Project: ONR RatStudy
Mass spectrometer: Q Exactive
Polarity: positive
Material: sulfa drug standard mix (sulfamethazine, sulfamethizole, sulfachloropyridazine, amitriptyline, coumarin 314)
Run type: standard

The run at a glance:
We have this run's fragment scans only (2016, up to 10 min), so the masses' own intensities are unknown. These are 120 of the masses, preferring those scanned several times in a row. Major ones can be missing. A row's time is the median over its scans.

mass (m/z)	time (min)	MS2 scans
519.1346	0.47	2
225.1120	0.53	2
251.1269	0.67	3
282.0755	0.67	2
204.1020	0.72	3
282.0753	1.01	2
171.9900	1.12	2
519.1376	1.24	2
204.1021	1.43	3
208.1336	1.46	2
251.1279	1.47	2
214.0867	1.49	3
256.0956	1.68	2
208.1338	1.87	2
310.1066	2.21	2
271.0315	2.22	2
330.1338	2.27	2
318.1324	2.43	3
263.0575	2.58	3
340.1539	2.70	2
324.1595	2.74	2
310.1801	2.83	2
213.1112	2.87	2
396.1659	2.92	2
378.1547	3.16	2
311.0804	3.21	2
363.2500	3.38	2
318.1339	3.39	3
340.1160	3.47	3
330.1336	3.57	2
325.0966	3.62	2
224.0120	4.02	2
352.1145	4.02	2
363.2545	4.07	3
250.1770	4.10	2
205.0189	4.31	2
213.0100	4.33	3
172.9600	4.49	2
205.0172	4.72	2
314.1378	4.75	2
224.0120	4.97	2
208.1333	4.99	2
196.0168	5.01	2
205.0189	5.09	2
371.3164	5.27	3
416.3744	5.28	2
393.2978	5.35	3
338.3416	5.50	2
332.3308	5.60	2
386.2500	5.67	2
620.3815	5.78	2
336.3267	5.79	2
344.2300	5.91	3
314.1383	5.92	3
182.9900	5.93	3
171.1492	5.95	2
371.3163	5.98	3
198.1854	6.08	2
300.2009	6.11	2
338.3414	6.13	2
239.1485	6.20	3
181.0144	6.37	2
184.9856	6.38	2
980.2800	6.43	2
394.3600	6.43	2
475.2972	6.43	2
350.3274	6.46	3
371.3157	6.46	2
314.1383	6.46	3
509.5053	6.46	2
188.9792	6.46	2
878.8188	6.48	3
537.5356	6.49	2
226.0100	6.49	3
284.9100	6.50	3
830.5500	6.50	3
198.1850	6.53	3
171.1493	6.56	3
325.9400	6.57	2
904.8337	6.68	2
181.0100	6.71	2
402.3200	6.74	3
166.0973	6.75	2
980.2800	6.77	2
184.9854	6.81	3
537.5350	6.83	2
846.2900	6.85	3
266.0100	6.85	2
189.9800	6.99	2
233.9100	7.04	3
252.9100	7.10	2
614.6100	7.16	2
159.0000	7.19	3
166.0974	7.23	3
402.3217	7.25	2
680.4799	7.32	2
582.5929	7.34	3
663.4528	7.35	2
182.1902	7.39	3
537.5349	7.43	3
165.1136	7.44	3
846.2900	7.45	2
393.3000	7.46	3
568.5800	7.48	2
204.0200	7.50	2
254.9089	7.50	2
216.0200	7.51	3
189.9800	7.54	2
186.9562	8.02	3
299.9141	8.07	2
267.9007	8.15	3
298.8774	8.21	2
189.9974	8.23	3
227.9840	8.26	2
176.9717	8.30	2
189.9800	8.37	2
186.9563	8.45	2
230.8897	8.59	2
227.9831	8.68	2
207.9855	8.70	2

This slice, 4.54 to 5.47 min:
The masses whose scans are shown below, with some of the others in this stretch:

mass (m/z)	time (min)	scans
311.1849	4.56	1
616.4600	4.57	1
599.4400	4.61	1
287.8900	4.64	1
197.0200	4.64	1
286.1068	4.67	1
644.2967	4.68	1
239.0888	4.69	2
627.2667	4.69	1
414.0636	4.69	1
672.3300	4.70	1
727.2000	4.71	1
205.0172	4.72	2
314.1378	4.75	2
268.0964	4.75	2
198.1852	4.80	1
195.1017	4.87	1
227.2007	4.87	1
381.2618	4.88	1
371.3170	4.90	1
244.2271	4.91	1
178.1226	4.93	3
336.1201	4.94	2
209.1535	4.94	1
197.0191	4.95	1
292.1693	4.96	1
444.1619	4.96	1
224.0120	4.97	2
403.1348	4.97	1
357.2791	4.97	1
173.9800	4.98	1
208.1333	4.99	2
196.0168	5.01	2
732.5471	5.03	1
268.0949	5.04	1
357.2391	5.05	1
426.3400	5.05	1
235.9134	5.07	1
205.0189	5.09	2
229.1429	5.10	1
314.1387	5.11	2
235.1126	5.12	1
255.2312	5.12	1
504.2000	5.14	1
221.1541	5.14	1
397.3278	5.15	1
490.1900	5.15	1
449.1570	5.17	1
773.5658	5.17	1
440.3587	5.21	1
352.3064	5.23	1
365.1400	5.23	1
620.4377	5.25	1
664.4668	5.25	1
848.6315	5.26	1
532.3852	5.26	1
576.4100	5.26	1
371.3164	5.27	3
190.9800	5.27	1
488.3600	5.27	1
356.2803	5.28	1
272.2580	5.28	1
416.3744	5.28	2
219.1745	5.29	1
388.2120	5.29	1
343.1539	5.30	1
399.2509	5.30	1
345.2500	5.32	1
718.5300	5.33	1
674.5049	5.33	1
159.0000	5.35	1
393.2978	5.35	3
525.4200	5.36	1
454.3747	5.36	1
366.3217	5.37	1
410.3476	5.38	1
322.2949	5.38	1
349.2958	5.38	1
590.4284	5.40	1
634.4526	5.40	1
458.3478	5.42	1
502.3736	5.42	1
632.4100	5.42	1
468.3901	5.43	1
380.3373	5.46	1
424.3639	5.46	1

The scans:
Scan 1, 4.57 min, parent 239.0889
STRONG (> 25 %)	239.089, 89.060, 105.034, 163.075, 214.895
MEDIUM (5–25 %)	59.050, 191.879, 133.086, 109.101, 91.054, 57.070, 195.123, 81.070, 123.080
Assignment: Ion formula C10H16NaO5+; adduct and structure open. This ion alone may not settle the call. Confidence 0.97.

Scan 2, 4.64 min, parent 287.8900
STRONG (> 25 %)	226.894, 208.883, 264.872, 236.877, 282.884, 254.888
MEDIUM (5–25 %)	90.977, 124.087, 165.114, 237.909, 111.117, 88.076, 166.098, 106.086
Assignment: Likely inorganic or metal-containing ion. Confidence 0.80.

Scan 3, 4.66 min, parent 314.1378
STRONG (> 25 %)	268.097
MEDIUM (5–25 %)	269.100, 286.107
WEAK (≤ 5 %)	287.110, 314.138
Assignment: Fragment formulas: 286.107 C16H16NO4+, 268.097 C16H14NO3+. Coumarin 314, CCOC(=O)c1cc2cc3c4c(c2oc1=O)CCCN4CCC3; C18H19NO4, [M+H]+. No standard was run. Confidence 0.93. Class: Coumarins and derivatives.
Ranked candidates for C18H19NO4 [M+H]+:
Coumarin 314, CCOC(=O)c1cc2cc3c4c(c2oc1=O)CCCN4CCC3, p=0.93
none of these, p=0.07

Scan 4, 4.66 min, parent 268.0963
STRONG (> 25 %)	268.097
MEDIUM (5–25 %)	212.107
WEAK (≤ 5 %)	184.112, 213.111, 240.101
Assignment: Ion formula C16H14NO3+; adduct and structure open. Confidence 0.99. Class: Coumarins and derivatives.

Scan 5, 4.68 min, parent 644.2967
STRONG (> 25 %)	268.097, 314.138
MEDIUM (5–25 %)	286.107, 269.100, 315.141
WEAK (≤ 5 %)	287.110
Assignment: Comes out with scan 3, and together they fit one molecule, C18H19NO4, as [M+H]+ there and [2M+NH4]+ here. [2M+NH4]+ of C18H19NO4; best candidate, uncertain: Coumarin 314, CCOC(=O)c1cc2cc3c4c(c2oc1=O)CCCN4CCC3. This ion alone may not settle the call. Confidence 0.58.

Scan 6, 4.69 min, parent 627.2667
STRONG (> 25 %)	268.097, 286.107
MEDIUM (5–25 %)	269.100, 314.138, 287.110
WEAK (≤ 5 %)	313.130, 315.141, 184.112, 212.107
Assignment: Appears at about the same time as scan 3, and the two masses fit one molecule, C18H19NO4, as [M+H]+ there and [2M+H]+ here. That would make the ion C36H39N2O8+.

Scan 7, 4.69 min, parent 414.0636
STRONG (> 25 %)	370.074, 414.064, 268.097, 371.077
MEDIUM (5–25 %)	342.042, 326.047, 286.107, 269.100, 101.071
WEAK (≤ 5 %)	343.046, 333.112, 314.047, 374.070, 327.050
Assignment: Precursor loses CO2 to 370.074. Low-mass fragments fit 101.071 C4H9N2O+. Ranked ion formulas (unconfirmed): C12H20N3O9S2+ 0.19. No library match.

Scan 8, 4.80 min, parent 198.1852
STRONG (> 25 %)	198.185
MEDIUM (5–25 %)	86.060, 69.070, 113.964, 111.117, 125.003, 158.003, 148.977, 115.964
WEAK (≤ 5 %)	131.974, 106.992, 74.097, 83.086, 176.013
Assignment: Likely formula C12H23NO ([M+H]+, ion C12H24NO+).

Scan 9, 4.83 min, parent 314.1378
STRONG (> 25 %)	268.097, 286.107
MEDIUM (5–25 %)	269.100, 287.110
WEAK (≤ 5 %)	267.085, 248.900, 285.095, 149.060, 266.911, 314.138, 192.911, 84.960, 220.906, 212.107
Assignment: Coumarin 314, CCOC(=O)c1cc2cc3c4c(c2oc1=O)CCCN4CCC3; C18H19NO4, [M+H]+. No standard was run. Confidence 0.94. Class: Coumarins and derivatives.
Ranked candidates for C18H19NO4 [M+H]+:
Coumarin 314, CCOC(=O)c1cc2cc3c4c(c2oc1=O)CCCN4CCC3, p=0.94
none of these, p=0.06

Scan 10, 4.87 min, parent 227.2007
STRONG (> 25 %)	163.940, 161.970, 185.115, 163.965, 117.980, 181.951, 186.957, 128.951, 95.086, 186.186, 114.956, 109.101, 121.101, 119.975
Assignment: Likely formula C14H26O2 ([M+H]+, ion C14H27O2+). Much of the strong signal is not assigned to this ion.

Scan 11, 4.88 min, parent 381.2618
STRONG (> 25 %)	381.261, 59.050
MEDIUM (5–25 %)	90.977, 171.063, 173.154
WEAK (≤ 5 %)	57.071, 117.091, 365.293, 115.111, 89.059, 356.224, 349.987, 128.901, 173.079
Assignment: Likely formula C20H38O5 ([M+Na]+, ion C20H38NaO5+). This ion alone may not settle the call. Confidence 0.70.

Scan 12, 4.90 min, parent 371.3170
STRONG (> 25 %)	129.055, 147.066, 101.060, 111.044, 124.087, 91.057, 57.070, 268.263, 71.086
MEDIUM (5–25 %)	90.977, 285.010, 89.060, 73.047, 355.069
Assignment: Assigned ions: 147.066 C6H11O4+, 129.055 C6H9O3+, 111.044 C6H7O2+, 101.060 C5H9O2+. [M+H]+ of C22H42O4. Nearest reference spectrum Di(2-ethylhexyl) adipate, CCCCC(CC)COC(=O)CCCCC(=O)OCC(CC)CCCC; the fit is partial, so an isomer is as likely. Compound class: Lipids and lipid-like molecules / Fatty Acyls.

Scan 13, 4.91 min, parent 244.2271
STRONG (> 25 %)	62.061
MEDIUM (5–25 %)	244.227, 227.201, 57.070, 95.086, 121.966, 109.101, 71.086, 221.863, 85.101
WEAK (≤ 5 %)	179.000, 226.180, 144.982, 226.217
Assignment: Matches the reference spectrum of N-lauroylethanolamine. Formula C14H29NO2, ion [M+H]+, structure CCCCCCCCCCCC(=O)NCCO. Chain isomers are possible. (Organic nitrogen compounds > Organonitrogen compounds)

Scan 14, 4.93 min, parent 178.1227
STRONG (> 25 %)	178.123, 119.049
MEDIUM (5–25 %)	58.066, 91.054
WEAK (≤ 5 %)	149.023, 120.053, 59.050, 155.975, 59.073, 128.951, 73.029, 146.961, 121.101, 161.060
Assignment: Assigned ions: 119.049 C8H7O+, 58.066 C3H8N+. Ion formula C11H16NO+; adduct and structure open. Confidence 1.00.
Ranked candidates for C11H16NO [M]+:
(3-formylphenyl)methyl-trimethylazanium, C[N+](C)(C)Cc1cccc(C=O)c1, p=0.31
(2-formylphenyl)methyl-trimethylazanium, C[N+](C)(C)Cc1ccccc1C=O, p=0.27
trimethyl(phenacyl)azanium, C[N+](C)(C)CC(=O)c1ccccc1, p=0.16
(4-formylphenyl)methyl-trimethylazanium, C[N+](C)(C)Cc1ccc(C=O)cc1, p=0.04
none of these, p=0.22

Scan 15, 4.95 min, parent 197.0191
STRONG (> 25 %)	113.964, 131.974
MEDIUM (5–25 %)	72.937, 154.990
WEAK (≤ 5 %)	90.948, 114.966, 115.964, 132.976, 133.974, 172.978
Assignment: Likely inorganic or metal-containing ion. Confidence 0.80.

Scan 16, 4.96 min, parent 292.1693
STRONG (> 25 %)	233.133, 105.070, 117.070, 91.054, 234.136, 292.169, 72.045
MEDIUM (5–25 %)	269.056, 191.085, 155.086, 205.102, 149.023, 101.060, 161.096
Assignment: Likely formula C20H21NO ([M+H]+, ion C20H22NO+). Confidence 0.96. Class: Dibenzocycloheptenes.

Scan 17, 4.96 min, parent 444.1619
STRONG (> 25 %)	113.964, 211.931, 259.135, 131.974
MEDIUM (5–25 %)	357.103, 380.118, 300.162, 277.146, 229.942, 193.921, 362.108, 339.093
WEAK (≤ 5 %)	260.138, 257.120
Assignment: Probably not a sample metabolite as such: iron adduct ion, FeC18H34N3O4S+. Confidence 0.55.

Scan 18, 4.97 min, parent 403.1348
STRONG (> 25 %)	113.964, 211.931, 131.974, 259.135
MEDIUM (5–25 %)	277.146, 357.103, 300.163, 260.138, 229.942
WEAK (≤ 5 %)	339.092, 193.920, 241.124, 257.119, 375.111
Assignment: Probably not a sample metabolite as such: iron adduct ion, FeC16H31N2O4S+. Confidence 0.83.

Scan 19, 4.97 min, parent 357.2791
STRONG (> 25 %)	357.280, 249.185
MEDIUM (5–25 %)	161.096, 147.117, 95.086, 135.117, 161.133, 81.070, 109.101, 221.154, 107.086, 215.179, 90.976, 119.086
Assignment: Assigned ions: 249.185 C16H25O2+, 161.096 C11H13O+, 147.117 C11H15+, 95.086 C7H11+. Ion formula C24H37O2+; adduct and structure open. Confidence 1.00.

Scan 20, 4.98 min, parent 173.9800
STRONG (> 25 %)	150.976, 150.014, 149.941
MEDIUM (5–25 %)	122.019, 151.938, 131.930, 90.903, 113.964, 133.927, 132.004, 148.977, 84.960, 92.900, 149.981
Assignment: Likely inorganic or metal-containing ion. Confidence 0.80.

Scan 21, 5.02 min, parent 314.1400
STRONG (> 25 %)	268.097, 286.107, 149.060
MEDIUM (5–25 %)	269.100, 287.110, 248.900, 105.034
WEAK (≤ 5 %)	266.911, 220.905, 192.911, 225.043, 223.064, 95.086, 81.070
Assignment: Assigned product ions: 286.107 C16H16NO4+, 268.097 C16H14NO3+, 149.060 C9H9O2+. Coumarin 314, CCOC(=O)c1cc2cc3c4c(c2oc1=O)CCCN4CCC3; C18H19NO4, [M+H]+. No standard was run. Confidence 0.95. Class: Coumarins and derivatives.
Ranked candidates for C18H19NO4 [M+H]+:
Coumarin 314, CCOC(=O)c1cc2cc3c4c(c2oc1=O)CCCN4CCC3, p=0.95
none of these, p=0.05

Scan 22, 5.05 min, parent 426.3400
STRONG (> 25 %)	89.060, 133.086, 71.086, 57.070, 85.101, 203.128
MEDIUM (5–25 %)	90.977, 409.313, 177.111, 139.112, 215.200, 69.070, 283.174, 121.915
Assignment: Precursor loses NH3 to 409.313. Fragment formulas: 203.128 C10H19O4+, 133.086 C6H13O3+, 89.060 C4H9O2+, 85.101 C6H13+, 71.086 C5H11+, 57.070 C4H9+. [M+NH4]+ of C21H44O7; a weak lead is CCCCCCCCCOCCOCCOCCOCCOCCOCCO or something close to it. Confidence 0.51. Class: Organooxygen compounds.
Ranked candidates for C21H44O7 [M+NH4]+:
CCCCCCCCCOCCOCCOCCOCCOCCOCCO, p=0.37
CC(C)CCCCCCOCCOCCOCCOCCOCCOCCO (in silico), p=0.04
none of these, p=0.59

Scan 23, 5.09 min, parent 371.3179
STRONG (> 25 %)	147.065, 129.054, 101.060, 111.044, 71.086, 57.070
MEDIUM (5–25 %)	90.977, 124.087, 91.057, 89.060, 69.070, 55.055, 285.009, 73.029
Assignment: Tentative: Di(2-ethylhexyl) adipate (C22H42O4, [M+H]+), CCCCC(CC)COC(=O)CCCCC(=O)OCC(CC)CCCC, or a close isomer. Compound class: Lipids and lipid-like molecules > Fatty Acyls.

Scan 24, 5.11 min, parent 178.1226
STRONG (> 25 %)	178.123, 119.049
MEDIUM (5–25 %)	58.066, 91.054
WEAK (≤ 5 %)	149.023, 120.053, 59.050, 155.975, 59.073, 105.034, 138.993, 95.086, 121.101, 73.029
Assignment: Assigned ions: 119.049 C8H7O+, 91.054 C7H7+, 58.066 C3H8N+. Ion formula C11H16NO+; adduct and structure open. Confidence 1.00.
Ranked candidates for C11H16NO [M]+:
(3-formylphenyl)methyl-trimethylazanium, C[N+](C)(C)Cc1cccc(C=O)c1, p=0.31
(2-formylphenyl)methyl-trimethylazanium, C[N+](C)(C)Cc1ccccc1C=O, p=0.27
trimethyl(phenacyl)azanium, C[N+](C)(C)CC(=O)c1ccccc1, p=0.16
(4-formylphenyl)methyl-trimethylazanium, C[N+](C)(C)Cc1ccc(C=O)cc1, p=0.04
none of these, p=0.22

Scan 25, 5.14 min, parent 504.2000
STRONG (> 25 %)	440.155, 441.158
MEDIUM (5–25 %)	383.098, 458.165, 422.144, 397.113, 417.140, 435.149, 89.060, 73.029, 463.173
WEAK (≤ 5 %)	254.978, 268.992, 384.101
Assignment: Low-mass fragments fit 89.060 C4H9O2+, 73.029 C3H5O2+. No formula scored well. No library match.

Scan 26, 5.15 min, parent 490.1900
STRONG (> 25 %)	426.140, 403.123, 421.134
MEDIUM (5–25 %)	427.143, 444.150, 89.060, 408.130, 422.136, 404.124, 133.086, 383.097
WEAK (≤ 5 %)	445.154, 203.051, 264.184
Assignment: Precursor loses C2H6O to 444.150. Low-mass fragments fit 89.060 C4H9O2+. Commonly read as 89.060 (polyethylene glycol unit), though other structures fit. No formula scored well. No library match.

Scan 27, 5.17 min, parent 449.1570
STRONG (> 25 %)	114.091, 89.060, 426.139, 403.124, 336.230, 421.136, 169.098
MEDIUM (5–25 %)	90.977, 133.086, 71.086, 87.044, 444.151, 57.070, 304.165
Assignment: Low-mass fragments fit 89.060 C4H9O2+, 87.044 C4H7O2+, 71.086 C5H11+, 57.070 C4H9+. Commonly read as 89.060 (polyethylene glycol unit), though other structures fit. No formula scored well. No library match.

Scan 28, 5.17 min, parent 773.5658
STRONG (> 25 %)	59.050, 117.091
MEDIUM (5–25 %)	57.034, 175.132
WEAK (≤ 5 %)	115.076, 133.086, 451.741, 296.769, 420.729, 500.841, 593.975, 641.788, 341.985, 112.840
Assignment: Fragment formulas: 175.132 C9H19O3+, 133.086 C6H13O3+, 117.091 C6H13O2+, 115.076 C6H11O2+, 59.050 C3H7O+, 57.034 C3H5O+. [M+H]+ of C39H80O14, probably CC(O)COC(C)COC(C)COC(C)COC(C)COC(C)COC(C)COC(C)COC(C)COC(C)COC(C)COC(C)COC(C)CO. Confidence 0.75. Class: Organooxygen compounds.
Ranked candidates for C39H80O14 [M+H]+:
CC(O)COC(C)COC(C)COC(C)COC(C)COC(C)COC(C)COC(C)COC(C)COC(C)COC(C)COC(C)COC(C)CO, p=0.75
none of these, p=0.25

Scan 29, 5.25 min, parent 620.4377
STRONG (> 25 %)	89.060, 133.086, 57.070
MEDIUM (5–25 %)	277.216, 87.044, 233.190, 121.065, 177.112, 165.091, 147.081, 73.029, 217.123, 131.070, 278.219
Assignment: Peaks explained: 133.086 C6H13O3+, 89.060 C4H9O2+. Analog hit: Nonoxynol-9 | CCCCCCCCCc1ccc(OCCOCCOCCOCCOCCOCCOCCOCCOCCO)cc1 | [M+NH4]+ | delta -14.0157 | -CH2. That gives C32H58O10 ([M+NH4]+). Probably one CH2 fewer (demethylated form or lower homolog); the site is not known. The formula is firmer than the structure.

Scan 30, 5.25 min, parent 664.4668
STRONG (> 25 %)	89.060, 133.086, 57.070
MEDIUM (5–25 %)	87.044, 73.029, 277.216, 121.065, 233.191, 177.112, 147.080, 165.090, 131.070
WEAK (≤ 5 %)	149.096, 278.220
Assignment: Fragment formulas: 277.216 C18H29O2+, 133.086 C6H13O3+, 89.060 C4H9O2+, 87.044 C4H7O2+, 73.029 C3H5O2+, 57.070 C4H9+. Likely formula C34H62O11 ([M+NH4]+, ion C34H66NO11+). Confidence 0.97.
Ranked candidates for C34H62O11 [M+NH4]+:
Oxtoxynol-10, CC(C)(C)CC(C)(C)c1ccc(OCCOCCOCCOCCOCCOCCOCCOCCOCCOCCO)cc1, p=0.48
CCCCCCCCc1ccc(OCCOCCOCCOCCOCCOCCOCCOCCOCCOCCO)cc1, p=0.10
none of these, p=0.42

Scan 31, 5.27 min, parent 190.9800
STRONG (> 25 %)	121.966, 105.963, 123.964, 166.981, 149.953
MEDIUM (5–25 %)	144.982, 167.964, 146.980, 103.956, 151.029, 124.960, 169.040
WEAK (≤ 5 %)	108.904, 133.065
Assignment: Likely inorganic or metal-containing ion. Confidence 0.80.

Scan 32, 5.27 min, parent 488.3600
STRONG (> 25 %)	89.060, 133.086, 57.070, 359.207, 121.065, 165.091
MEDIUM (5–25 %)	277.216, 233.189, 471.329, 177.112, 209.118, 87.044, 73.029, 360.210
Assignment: Fragments: 359.207 C18H31O7+, 121.065 C8H9O+, 57.070 C4H9+. [M+NH4]+ of C26H46O7, probably CC(C)(C)CC(C)(C)c1ccc(OCCOCCOCCOCCOCCOCCO)cc1. Confidence 0.77. Class: Benzene and substituted derivatives.
Ranked candidates for C26H46O7 [M+NH4]+:
CC(C)(C)CC(C)(C)c1ccc(OCCOCCOCCOCCOCCOCCO)cc1, p=0.77
none of these, p=0.23

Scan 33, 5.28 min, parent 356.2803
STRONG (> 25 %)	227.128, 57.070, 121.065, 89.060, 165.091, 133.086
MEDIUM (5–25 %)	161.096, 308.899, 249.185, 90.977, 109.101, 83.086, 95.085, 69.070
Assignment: Likely formula C20H34O4 ([M+NH4]+, ion C20H38NO4+). Confidence 0.95.
Ranked candidates for C20H34O4 [M+NH4]+:
CC(C)(C)CC(C)(C)c1ccc(OCCOCCOCCO)cc1, p=0.44
2-[2-[2-(2,6-ditert-butylphenoxy)ethoxy]ethoxy]ethanol, CC(C)(C)c1cccc(C(C)(C)C)c1OCCOCCOCCO, p=0.06
none of these, p=0.50

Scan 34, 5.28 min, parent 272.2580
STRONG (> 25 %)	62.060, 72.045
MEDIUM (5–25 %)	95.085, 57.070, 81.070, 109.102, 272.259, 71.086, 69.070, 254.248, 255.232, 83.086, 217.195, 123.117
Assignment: Level 3: NAE 14:0 | C16H33NO2 | [M+H]+.

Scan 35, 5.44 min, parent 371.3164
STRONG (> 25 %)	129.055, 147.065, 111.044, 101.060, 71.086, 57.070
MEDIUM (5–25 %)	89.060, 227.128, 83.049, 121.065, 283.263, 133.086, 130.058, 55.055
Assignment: Fragment formulas: 147.065 C6H11O4+, 129.055 C6H9O3+, 111.044 C6H7O2+, 101.060 C5H9O2+. Level 3: C22H42O4 | [M+H]+ | Di(2-ethylhexyl) adipate or isomer | CCCCC(CC)COC(=O)CCCCC(=O)OCC(CC)CCCC. (Fatty Acyls)

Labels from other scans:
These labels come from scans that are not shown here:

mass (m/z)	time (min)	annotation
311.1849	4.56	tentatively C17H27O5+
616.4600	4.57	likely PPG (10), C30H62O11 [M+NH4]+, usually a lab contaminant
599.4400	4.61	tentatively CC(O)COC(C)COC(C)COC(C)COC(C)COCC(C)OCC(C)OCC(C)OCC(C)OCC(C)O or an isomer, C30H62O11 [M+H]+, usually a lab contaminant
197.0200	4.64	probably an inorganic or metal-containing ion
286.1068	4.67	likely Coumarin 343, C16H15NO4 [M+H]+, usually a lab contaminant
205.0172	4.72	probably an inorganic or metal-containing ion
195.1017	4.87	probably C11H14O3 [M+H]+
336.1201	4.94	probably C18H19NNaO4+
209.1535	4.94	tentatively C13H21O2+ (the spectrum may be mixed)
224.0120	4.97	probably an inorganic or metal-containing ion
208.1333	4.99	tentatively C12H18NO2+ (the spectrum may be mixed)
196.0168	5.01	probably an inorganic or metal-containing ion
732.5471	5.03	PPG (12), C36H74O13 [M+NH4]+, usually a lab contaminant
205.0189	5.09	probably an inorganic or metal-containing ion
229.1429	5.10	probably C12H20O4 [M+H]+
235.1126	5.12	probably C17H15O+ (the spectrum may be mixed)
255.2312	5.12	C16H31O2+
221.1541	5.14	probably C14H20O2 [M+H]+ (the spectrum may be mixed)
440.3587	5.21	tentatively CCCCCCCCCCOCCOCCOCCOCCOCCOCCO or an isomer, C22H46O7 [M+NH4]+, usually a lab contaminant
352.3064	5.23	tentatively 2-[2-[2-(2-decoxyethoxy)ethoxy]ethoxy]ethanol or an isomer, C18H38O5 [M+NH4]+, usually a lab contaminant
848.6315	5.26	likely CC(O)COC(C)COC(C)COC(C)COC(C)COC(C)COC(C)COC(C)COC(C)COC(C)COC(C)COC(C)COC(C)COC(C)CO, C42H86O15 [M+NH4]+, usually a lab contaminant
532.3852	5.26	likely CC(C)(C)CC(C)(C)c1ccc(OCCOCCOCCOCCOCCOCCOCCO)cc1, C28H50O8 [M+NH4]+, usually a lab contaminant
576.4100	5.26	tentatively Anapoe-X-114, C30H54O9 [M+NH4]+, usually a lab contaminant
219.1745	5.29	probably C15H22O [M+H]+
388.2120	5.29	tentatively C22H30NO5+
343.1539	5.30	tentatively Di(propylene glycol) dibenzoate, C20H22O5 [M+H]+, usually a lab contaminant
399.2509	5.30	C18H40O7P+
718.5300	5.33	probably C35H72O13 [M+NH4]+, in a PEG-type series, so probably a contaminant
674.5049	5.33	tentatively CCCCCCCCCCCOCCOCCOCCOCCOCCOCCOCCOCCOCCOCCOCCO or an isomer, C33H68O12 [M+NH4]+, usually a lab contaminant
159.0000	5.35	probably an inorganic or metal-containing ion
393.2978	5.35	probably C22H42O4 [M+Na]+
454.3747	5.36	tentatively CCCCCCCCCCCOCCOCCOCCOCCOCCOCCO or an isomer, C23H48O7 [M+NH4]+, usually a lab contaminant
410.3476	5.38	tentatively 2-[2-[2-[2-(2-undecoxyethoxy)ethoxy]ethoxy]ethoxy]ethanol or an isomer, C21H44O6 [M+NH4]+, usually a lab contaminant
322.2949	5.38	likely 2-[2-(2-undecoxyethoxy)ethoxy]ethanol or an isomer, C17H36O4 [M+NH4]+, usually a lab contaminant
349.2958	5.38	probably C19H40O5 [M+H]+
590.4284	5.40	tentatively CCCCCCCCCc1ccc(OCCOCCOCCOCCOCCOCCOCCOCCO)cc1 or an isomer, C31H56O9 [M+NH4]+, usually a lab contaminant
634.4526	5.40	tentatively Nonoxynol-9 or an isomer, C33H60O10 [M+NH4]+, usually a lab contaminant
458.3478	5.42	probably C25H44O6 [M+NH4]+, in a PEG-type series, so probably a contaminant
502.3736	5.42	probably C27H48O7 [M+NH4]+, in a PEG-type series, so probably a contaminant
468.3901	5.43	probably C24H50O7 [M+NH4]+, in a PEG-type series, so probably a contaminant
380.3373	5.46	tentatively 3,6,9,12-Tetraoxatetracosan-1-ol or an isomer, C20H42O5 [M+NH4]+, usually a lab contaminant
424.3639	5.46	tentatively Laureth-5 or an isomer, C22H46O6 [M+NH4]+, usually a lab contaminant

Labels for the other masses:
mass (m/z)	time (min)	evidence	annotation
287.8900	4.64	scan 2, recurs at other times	probably an inorganic or metal-containing ion (perhaps background, or a peak's tail)
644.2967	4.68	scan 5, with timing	probably [2M+NH4]+ of the molecule that gives 314.1378 (Coumarin 314), usually a lab contaminant
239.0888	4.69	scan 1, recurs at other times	probably C10H16NaO5+ (perhaps background, or a peak's tail)
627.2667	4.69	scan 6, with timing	probably [2M+H]+ of the molecule that gives 314.1378 (Coumarin 314), usually a lab contaminant
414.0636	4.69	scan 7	unknown
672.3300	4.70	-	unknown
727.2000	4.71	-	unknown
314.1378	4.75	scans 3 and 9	Coumarin 314, C18H19NO4 [M+H]+, usually a lab contaminant
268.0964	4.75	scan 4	C16H14NO3+
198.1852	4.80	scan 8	probably C12H23NO [M+H]+
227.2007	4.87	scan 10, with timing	probably [M+H-NH3]+ of the molecule that gives 244.2271 (putatively N-lauroylethanolamine or an isomer)
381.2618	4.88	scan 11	probably C20H38O5 [M+Na]+
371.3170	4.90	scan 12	tentatively Di(2-ethylhexyl) adipate or an isomer, C22H42O4 [M+H]+, usually a lab contaminant
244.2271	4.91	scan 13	putatively N-lauroylethanolamine or an isomer, C14H29NO2 [M+H]+
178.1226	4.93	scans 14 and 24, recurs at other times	C11H16NO+ (perhaps background, or a peak's tail)
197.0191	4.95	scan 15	probably an inorganic or metal-containing ion
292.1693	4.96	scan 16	probably C20H21NO [M+H]+
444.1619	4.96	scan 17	probably an iron adduct ion
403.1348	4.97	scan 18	probably an iron adduct ion
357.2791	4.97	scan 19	C24H37O2+
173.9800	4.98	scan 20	probably an inorganic or metal-containing ion
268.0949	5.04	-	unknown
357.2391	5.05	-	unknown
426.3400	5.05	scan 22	tentatively CCCCCCCCCOCCOCCOCCOCCOCCOCCO or an isomer, C21H44O7 [M+NH4]+, usually a lab contaminant
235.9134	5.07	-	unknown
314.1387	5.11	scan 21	Coumarin 314, C18H19NO4 [M+H]+, usually a lab contaminant
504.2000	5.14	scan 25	unknown
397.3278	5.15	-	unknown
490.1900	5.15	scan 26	unknown
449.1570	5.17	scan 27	unknown
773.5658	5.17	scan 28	likely CC(O)COC(C)COC(C)COC(C)COC(C)COC(C)COC(C)COC(C)COC(C)COC(C)COC(C)COC(C)COC(C)CO, C39H80O14 [M+H]+, usually a lab contaminant
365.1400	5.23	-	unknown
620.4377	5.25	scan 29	probably C32H58O10 [M+NH4]+, in a PEG-type series, so probably a contaminant
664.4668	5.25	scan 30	probably C34H62O11 [M+NH4]+, in a PEG-type series, so probably a contaminant
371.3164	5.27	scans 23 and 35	tentatively Di(2-ethylhexyl) adipate or an isomer, C22H42O4 [M+H]+, usually a lab contaminant
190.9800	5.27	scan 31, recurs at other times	probably an inorganic or metal-containing ion (perhaps background, or a peak's tail)
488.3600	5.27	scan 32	likely CC(C)(C)CC(C)(C)c1ccc(OCCOCCOCCOCCOCCOCCO)cc1, C26H46O7 [M+NH4]+, usually a lab contaminant
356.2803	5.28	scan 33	probably C20H34O4 [M+NH4]+
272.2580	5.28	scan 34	NAE 14:0, C16H33NO2 [M+H]+
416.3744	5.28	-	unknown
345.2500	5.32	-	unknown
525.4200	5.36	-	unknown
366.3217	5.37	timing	probably [M+NH4]+ of the molecule that gives 349.2958 (C19H40O5)
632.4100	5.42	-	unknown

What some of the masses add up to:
- At 4.75 min, 3 masses probably come from one molecule, Coumarin 314 (C18H19NO4), usually a lab contaminant: 314.1378 [M+H]+, 627.2667 [2M+H]+ and 644.2967 [2M+NH4]+.
- At 4.91 min, 2 masses probably come from one molecule, putatively N-lauroylethanolamine or an isomer (C14H29NO2): 244.2271 [M+H]+ and 227.2007 [M+H-NH3]+.
- At 5.38 min, 2 masses probably come from one molecule, C19H40O5: 349.2958 [M+H]+ and 366.3217 [M+NH4]+.